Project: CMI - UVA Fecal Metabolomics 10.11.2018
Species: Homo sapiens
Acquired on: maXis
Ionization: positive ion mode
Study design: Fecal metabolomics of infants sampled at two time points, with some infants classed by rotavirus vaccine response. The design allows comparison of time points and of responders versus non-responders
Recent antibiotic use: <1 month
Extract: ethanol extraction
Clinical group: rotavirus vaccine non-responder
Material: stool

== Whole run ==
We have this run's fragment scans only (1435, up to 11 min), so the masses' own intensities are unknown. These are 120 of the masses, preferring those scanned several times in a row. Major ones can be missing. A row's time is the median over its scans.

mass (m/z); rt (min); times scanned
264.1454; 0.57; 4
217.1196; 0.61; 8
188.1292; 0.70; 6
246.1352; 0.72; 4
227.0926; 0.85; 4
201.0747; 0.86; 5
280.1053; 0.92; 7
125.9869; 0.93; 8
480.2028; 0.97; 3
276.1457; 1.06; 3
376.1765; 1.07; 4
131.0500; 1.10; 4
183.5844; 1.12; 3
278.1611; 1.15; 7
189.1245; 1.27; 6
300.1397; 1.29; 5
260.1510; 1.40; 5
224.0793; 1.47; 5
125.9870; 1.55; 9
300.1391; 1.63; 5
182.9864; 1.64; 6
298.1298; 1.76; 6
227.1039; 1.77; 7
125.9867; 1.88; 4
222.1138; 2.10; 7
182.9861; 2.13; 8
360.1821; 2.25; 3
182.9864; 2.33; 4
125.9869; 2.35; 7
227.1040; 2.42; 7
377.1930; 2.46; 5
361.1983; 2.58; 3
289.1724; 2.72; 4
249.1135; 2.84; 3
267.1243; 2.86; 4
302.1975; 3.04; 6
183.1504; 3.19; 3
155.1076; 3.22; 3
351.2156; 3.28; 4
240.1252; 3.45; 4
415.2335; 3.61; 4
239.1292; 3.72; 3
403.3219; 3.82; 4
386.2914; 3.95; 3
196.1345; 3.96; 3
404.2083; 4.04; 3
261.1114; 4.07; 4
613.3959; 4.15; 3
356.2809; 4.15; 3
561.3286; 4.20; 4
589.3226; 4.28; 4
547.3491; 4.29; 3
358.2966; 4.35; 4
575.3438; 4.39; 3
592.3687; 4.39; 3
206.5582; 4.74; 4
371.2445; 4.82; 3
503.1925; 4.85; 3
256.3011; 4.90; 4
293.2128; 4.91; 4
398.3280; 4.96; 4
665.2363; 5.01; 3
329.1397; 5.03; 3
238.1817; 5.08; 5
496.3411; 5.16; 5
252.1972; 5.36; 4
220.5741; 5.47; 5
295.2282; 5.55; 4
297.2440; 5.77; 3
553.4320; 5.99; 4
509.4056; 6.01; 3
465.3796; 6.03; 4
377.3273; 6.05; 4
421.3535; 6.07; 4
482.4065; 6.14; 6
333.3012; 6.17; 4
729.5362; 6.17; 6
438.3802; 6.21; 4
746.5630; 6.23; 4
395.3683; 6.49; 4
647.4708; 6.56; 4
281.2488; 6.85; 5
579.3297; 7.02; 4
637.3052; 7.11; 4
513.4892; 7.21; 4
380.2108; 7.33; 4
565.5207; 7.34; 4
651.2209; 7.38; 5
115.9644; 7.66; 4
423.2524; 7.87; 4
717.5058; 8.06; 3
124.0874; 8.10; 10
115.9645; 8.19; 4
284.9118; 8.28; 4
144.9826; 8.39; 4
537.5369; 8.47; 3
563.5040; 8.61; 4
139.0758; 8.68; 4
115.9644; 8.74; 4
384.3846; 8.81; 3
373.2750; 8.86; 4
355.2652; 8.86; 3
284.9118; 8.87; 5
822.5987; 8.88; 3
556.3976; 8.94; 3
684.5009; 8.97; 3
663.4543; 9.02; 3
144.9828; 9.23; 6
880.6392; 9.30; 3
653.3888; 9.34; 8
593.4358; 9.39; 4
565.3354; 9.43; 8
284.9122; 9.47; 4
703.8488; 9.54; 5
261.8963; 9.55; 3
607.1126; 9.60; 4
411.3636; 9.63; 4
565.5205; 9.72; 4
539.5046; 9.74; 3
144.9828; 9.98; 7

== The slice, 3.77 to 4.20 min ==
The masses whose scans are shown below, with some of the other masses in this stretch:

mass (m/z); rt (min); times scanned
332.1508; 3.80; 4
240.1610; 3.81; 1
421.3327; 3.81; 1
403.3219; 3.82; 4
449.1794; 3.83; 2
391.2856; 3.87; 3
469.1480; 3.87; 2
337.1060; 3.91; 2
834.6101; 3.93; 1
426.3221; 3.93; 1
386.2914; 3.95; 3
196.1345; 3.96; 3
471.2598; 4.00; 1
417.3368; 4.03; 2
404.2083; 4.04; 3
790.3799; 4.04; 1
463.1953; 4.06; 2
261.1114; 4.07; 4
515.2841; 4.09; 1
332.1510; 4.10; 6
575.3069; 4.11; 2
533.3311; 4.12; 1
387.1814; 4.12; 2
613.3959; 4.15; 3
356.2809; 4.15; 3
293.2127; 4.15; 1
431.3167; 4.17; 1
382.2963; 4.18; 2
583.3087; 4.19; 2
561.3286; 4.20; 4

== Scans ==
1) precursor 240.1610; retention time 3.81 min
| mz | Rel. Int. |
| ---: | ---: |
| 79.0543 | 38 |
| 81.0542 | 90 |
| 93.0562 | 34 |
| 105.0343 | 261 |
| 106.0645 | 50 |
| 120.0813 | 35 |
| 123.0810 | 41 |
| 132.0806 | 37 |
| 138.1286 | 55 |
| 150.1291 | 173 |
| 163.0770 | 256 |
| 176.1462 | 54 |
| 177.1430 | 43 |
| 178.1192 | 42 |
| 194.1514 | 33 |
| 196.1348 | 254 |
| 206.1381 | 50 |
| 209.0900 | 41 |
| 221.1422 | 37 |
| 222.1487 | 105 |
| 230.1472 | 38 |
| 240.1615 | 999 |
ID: Losses from the precursor: CH2O2 + H2O to 176.1462. Tentative composition C13H22NO3+. (p = 0.86)

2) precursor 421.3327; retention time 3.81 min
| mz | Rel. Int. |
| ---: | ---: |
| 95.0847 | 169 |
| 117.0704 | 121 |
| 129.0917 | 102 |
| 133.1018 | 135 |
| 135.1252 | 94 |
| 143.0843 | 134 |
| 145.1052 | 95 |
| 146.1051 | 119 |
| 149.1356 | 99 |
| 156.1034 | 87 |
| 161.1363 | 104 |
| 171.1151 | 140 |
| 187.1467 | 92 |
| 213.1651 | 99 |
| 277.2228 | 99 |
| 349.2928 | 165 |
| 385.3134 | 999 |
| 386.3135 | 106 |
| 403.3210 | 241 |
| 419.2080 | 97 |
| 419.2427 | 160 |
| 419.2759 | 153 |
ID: Peaks explained: 403.3210 C26H43O3+, 385.3134 C26H41O2+, 349.2928 C26H37+, 133.1018 C10H13+, 117.0704 C9H9+, 95.0847 C7H11+. Composition C26H45O4+; not identified further. (p = 0.98). Likely class: Steroids and steroid derivatives.
Ranked candidates for C26H44O4 [M+H]+: CCOC(=O)CCC(C)C1CCC2C3CCC4CC(O)CCC4(C)C3CC(O)C12C: 0.07; Obeticholic acid, CCC1C(O)C2C3CCC(C(C)CCC(=O)O)C3(C)CCC2C2(C)CCC(O)CC12: 0.03; other: 0.90

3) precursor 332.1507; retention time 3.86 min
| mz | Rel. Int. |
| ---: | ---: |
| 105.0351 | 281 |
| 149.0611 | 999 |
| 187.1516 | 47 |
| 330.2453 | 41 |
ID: Fragment formulas: 149.0611 C9H9O2+, 105.0351 C7H5O+. Tentative composition C18H22NO5+. (p = 0.83)

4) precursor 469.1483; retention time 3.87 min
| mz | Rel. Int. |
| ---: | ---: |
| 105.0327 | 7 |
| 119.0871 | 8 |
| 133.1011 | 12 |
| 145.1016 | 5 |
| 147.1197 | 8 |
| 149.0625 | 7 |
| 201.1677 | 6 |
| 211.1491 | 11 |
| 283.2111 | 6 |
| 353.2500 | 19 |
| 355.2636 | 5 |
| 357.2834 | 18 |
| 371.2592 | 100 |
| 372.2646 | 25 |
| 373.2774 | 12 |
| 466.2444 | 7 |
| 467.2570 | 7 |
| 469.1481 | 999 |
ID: Composition C23H26NaO9+; not identified further. Another ion of the same compound would help confirm this.

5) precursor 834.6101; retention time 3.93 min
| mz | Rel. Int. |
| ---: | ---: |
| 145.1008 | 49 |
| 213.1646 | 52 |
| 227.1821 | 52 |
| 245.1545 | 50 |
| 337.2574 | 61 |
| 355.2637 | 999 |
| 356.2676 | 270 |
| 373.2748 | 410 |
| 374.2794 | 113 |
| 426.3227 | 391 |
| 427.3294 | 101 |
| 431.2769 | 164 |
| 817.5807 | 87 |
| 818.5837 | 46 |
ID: Fragments: 426.3227 C24H44NO5+, 373.2748 C24H37O3+, 355.2637 C24H35O2+. Composition C48H84NO10+; not identified further. (p = 0.97) Likely class: Steroids and steroid derivatives.

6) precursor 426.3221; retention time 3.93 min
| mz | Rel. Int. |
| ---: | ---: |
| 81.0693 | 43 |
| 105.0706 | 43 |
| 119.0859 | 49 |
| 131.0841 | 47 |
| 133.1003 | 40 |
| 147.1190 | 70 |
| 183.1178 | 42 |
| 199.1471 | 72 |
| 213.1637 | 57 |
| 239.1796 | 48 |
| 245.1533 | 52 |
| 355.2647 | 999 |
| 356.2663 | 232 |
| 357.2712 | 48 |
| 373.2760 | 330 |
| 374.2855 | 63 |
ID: Formula C24H40O5, ion [M+NH4]+. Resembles cholic acid (CC(CCC(=O)O)C1CCC2C3C(O)CC4CC(O)CCC4(C)C3CC(O)C12C) but not peak for peak; possibly an isomer. Class: Lipids and lipid-like molecules / Steroids and steroid derivatives.

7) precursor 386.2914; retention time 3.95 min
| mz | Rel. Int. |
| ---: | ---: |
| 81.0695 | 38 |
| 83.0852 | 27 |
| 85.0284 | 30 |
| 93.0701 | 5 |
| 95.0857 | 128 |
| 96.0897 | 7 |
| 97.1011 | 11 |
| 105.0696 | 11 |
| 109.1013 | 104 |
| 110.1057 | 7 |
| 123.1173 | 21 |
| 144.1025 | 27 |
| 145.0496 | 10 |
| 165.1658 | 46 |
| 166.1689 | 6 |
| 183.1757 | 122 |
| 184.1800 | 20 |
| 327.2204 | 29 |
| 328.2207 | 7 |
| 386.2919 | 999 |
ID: Losses from the precursor: C3H9N to 327.2204. Likely formula C21H39NO5 ([M+H]+, ion C21H40NO5+). (p = 0.85)

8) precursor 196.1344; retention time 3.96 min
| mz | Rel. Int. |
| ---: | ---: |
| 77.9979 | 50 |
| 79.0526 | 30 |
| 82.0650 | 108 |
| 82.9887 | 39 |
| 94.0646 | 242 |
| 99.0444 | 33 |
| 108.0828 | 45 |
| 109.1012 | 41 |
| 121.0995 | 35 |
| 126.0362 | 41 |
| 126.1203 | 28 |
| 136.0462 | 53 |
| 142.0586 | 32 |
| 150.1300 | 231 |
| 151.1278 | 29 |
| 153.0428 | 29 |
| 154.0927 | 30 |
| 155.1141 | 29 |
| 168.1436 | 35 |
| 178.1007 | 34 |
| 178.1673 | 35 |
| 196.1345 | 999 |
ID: Fragment formulas: 150.1300 C10H16N+, 94.0646 C6H8N+, 82.0650 C5H8N+. Composition C11H18NO2+; not identified further. (p = 0.97)

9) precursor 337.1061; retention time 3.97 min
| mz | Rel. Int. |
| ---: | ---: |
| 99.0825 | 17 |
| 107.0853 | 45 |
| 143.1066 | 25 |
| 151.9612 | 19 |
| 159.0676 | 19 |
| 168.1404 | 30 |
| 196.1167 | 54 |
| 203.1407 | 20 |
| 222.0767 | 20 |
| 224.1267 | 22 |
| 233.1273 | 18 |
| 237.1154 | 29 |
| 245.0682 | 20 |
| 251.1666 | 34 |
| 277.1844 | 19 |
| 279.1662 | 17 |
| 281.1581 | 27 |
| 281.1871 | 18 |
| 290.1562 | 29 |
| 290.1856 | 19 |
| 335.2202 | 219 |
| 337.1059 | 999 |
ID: Composition C18H18NaO5+; not identified further. Another ion of the same compound would help confirm this.

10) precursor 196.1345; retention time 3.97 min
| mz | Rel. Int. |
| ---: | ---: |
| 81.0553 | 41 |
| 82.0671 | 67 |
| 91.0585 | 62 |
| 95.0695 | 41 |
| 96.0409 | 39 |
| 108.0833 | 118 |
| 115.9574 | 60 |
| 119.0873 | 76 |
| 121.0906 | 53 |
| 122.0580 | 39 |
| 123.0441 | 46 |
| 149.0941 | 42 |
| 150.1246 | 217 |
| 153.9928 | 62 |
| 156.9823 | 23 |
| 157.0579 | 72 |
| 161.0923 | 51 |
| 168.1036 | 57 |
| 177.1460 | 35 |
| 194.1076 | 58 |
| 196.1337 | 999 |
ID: Losses from the precursor: C2H4 to 168.1036. Fragments: 168.1036 C9H14NO2+, 123.0441 C7H7O2+, 119.0873 C9H11+. Tentative composition C11H18NO2+.

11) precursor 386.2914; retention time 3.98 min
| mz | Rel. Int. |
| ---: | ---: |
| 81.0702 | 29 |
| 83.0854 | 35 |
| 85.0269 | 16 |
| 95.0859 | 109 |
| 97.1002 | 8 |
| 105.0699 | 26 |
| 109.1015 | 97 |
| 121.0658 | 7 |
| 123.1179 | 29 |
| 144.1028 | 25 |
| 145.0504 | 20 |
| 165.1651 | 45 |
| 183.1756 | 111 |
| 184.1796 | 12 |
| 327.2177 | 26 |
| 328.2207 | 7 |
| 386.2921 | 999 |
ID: Losses from the precursor: C3H9N to 327.2177. Likely formula C21H39NO5 ([M+H]+, ion C21H40NO5+). (p = 0.84)

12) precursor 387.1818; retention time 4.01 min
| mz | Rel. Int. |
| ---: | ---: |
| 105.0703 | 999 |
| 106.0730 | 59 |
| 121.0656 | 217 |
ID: [M+H]+ of C22H26O6; best candidate, uncertain: Cc1ccc(C2OC3COC(c4ccc(C)cc4)OC3C(C(O)CO)O2)cc1. (p = 0.51).
Ranked candidates for C22H26O6 [M+H]+: Cc1ccc(C2OC3COC(c4ccc(C)cc4)OC3C(C(O)CO)O2)cc1: 0.51; Cc1ccc(C2OCC(C3OC(c4ccc(C)cc4)OC3C(O)CO)O2)cc1: 0.05; Cc1ccc(C2OCC(C(O)C(O)C3COC(c4ccc(C)cc4)O3)O2)cc1: 0.04; other: 0.40

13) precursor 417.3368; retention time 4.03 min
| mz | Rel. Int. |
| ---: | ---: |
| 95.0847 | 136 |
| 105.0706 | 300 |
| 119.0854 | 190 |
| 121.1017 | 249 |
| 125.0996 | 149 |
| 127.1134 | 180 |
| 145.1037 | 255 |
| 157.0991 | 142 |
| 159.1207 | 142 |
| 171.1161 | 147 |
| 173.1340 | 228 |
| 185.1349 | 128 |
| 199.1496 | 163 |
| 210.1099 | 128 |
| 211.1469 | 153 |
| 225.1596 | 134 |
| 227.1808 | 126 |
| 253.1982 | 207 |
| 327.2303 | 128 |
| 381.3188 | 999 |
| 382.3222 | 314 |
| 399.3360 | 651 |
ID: Composition C27H45O3+; not identified further. (p = 0.98) Likely class: Steroids and steroid derivatives.

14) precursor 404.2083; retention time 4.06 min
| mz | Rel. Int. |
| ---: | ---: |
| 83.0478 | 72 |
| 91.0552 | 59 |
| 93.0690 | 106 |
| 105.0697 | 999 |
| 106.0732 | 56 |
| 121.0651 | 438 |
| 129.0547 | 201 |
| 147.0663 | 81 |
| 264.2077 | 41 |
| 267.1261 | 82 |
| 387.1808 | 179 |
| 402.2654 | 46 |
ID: Comes out with scan 12, and the two masses fit one molecule, C22H26O6, as [M+H]+ there and [M+NH4]+ here. The ion is then C22H30NO6+.
Ranked candidates for C22H26O6 [M+NH4]+: Cc1ccc(C2OC3COC(c4ccc(C)cc4)OC3C(C(O)CO)O2)cc1: 0.47; Cc1ccc(C2OCC(C(O)C(O)C3COC(c4ccc(C)cc4)O3)O2)cc1: 0.09; Cc1ccccc1C1OC2COC(c3ccccc3C)OC2C(C(O)CO)O1: 0.04; Cc1ccc(C2OCC(C3OC(c4ccc(C)cc4)OC3C(O)CO)O2)cc1: 0.03; other: 0.37

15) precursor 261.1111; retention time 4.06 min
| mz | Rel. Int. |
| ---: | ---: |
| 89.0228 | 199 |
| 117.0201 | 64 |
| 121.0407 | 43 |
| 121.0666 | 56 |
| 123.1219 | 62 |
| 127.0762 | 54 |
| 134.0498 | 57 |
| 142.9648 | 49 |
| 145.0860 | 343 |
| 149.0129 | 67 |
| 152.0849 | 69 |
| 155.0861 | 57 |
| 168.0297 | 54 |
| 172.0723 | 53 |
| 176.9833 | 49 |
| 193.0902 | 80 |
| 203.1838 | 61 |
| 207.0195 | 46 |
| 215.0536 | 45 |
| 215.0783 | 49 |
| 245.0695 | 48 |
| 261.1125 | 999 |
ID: Tentative composition C13H18NaO4+. A better scan would help confirm this. (p = 0.81)

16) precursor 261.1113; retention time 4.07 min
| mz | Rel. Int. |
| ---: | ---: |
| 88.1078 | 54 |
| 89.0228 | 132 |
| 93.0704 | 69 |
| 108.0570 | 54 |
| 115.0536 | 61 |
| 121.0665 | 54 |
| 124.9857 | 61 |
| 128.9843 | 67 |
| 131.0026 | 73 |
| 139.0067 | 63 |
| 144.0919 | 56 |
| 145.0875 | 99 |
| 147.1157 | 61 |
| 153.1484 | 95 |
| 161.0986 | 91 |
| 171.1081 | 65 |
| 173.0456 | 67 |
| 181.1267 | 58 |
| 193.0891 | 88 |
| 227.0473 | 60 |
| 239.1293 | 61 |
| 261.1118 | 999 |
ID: Losses from the precursor: C6H10O4 to 115.0536. Tentative composition C13H18NaO4+. A better scan would help confirm this.

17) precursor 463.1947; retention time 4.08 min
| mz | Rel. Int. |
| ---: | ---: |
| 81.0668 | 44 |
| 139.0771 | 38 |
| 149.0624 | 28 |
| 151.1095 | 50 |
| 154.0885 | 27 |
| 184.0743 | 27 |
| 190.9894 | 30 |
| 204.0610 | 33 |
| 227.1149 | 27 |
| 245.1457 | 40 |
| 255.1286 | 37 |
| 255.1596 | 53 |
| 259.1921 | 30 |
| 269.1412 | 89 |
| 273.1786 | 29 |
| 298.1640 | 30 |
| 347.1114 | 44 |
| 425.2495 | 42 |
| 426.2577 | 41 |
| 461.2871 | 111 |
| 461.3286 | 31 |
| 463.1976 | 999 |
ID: By mass alone: 154.0885 C8H12NO2+.

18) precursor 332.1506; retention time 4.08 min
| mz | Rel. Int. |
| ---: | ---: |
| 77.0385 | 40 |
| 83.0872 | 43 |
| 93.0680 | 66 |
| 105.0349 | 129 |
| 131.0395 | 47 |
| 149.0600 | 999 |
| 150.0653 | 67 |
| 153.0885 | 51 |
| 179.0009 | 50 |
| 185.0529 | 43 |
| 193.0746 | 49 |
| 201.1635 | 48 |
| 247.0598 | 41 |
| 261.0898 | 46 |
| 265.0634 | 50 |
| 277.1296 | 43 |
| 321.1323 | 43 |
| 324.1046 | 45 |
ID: Peaks explained: 149.0600 C9H9O2+, 105.0349 C7H5O+. Tentative composition C18H22NO5+. (p = 0.72)

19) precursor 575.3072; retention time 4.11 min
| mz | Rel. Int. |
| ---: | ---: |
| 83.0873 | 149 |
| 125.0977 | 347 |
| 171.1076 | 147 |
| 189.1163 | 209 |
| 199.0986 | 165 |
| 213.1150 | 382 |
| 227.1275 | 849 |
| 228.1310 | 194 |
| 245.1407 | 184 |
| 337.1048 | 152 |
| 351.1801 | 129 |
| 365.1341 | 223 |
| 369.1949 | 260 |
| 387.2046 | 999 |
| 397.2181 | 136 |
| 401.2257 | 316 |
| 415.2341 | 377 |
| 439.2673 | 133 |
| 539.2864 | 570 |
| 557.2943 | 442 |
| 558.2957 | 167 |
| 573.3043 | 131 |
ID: Losses from the precursor: H2O to 557.2943, 2 H2O to 539.2864. Tentative composition C28H47O12+.

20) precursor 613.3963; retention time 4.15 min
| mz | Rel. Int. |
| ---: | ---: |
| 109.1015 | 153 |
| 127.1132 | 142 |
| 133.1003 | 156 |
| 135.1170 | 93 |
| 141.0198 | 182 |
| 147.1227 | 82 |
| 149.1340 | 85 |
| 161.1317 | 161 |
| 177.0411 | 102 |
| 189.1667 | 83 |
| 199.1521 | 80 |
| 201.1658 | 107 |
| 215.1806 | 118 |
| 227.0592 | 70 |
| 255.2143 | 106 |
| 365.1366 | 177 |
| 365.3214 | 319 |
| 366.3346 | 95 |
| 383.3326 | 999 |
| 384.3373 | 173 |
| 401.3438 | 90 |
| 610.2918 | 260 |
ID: Likely formula C33H56O10 ([M+H]+, ion C33H57O10+). (p = 0.89) Likely class: Steroids and steroid derivatives.

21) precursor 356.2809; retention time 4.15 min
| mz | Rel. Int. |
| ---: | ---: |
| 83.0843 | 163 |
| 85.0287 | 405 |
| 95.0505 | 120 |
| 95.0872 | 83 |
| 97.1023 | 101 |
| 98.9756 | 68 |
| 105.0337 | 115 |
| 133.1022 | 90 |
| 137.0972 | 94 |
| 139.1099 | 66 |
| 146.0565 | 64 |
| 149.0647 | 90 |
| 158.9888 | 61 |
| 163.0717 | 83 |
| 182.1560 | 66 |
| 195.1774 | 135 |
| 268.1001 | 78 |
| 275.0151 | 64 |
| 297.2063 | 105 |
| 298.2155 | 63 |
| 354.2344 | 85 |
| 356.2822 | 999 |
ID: Losses from the precursor: C3H9N to 297.2063. Tentative composition C20H38NO4+.

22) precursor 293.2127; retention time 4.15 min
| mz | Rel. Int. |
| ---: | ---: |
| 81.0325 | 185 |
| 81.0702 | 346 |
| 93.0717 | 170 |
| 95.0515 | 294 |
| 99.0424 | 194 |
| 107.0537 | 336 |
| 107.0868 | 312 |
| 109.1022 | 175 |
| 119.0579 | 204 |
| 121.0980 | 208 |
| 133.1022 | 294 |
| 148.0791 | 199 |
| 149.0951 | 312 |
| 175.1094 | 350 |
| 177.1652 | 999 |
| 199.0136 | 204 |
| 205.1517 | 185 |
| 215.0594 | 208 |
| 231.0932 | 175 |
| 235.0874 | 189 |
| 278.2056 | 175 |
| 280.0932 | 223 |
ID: Tentative composition C18H29O3+. Some main peaks are unassigned, so the spectrum may be mixed.

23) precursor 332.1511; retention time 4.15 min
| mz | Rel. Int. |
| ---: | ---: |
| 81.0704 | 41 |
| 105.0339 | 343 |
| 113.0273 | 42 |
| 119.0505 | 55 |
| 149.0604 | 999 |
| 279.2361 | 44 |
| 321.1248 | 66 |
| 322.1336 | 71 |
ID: Fragments: 149.0604 C9H9O2+, 105.0339 C7H5O+. Tentative composition C18H22NO5+. (p = 0.89)

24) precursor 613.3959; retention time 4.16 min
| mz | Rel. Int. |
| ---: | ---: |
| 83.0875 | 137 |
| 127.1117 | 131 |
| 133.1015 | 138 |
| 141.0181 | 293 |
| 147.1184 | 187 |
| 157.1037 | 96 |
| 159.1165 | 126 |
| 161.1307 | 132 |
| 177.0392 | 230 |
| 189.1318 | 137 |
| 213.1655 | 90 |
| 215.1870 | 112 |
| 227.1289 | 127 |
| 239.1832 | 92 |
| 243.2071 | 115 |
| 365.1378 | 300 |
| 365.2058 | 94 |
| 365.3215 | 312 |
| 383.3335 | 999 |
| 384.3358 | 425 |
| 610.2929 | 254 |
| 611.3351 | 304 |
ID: Tentative composition C33H57O10+. (p = 0.83). Likely class: Steroids and steroid derivatives.
Ranked candidates for C33H56O10 [M+H]+: cholestane-3,7,12,25-tetrol-3-glucuronide, CC(CCCC(C)(C)O)C1CCC2C3C(O)CC4CC(OC5OC(C(=O)O)C(O)C(O)C5O)CCC4(C)C3CC(O)C12C: 0.19; other: 0.81

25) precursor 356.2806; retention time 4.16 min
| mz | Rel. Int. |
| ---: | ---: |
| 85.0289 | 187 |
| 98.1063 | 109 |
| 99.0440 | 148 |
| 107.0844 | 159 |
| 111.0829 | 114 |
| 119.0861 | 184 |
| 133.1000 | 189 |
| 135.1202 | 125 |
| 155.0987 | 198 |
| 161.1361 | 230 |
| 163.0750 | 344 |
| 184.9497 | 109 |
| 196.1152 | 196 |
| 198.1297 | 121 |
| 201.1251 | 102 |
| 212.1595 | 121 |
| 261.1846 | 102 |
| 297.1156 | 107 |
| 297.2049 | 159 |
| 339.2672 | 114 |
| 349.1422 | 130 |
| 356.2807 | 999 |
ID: Tentative composition C20H38NO4+.

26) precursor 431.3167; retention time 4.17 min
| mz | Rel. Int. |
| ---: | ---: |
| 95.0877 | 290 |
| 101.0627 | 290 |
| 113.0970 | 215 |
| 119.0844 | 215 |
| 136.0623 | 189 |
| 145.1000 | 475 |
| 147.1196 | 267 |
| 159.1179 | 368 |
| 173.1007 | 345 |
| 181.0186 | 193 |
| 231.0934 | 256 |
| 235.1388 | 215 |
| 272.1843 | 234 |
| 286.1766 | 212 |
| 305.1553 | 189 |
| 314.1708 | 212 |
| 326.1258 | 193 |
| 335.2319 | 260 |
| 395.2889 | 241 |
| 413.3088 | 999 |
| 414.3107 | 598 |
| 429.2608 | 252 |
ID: Losses from the precursor: H2O to 413.3088. Fragment formulas: 413.3088 C27H41O3+, 159.1179 C12H15+. Composition C27H43O4+; not identified further. Some main peaks are unassigned, so the spectrum may be mixed.

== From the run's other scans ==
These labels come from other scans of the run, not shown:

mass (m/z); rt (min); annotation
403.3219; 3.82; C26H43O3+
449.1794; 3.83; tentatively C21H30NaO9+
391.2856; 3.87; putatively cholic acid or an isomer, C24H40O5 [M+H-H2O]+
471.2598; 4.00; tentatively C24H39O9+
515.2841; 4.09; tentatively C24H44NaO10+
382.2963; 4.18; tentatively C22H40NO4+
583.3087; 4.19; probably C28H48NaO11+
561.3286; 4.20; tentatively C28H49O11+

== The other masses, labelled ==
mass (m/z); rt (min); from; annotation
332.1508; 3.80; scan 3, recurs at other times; tentatively C18H22NO5+ (perhaps background, or a peak's tail)
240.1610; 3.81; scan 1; tentatively C13H22NO3+
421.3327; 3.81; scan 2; C26H45O4+
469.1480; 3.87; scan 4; probably C23H26NaO9+
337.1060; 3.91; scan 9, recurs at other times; probably C18H18NaO5+ (perhaps background, or a peak's tail)
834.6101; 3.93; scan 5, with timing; probably [2M+NH4]+ of the molecule that gives 391.2856 (putatively cholic acid or an isomer)
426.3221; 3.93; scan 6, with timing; probably [M+NH4]+ of the molecule that gives 391.2856 (putatively cholic acid or an isomer)
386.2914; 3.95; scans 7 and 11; probably C21H39NO5 [M+H]+
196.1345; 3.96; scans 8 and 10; C11H18NO2+
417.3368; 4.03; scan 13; C27H45O3+
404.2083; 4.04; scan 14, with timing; probably [M+NH4]+ of the molecule that gives 387.1814 (C22H26O6)
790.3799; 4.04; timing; probably [2M+NH4]+ of the molecule that gives 387.1814 (C22H26O6)
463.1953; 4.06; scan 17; unassigned
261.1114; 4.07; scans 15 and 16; tentatively C13H18NaO4+
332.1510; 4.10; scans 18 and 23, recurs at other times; tentatively C18H22NO5+ (perhaps background, or a peak's tail)
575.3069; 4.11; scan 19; tentatively C28H47O12+
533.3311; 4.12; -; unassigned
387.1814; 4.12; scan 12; tentatively Cc1ccc(C2OC3COC(c4ccc(C)cc4)OC3C(C(O)CO)O2)cc1, C22H26O6 [M+H]+
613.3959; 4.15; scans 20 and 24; probably C33H56O10 [M+H]+
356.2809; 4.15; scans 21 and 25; tentatively C20H38NO4+
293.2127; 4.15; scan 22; tentatively C18H29O3+ (the spectrum may be mixed)
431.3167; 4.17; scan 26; probably C27H43O4+ (the spectrum may be mixed)

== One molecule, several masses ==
- At 3.87 min, 3 masses probably come from one molecule, putatively cholic acid or an isomer (C24H40O5): 391.2856 [M+H-H2O]+, 426.3221 [M+NH4]+ and 834.6101 [2M+NH4]+.
- At 4.12 min, 3 masses probably come from one molecule, tentatively Cc1ccc(C2OC3COC(c4ccc(C)cc4)OC3C(C(O)CO)O2)cc1 (C22H26O6): 387.1814 [M+H]+, 404.2083 [M+NH4]+ and 790.3799 [2M+NH4]+.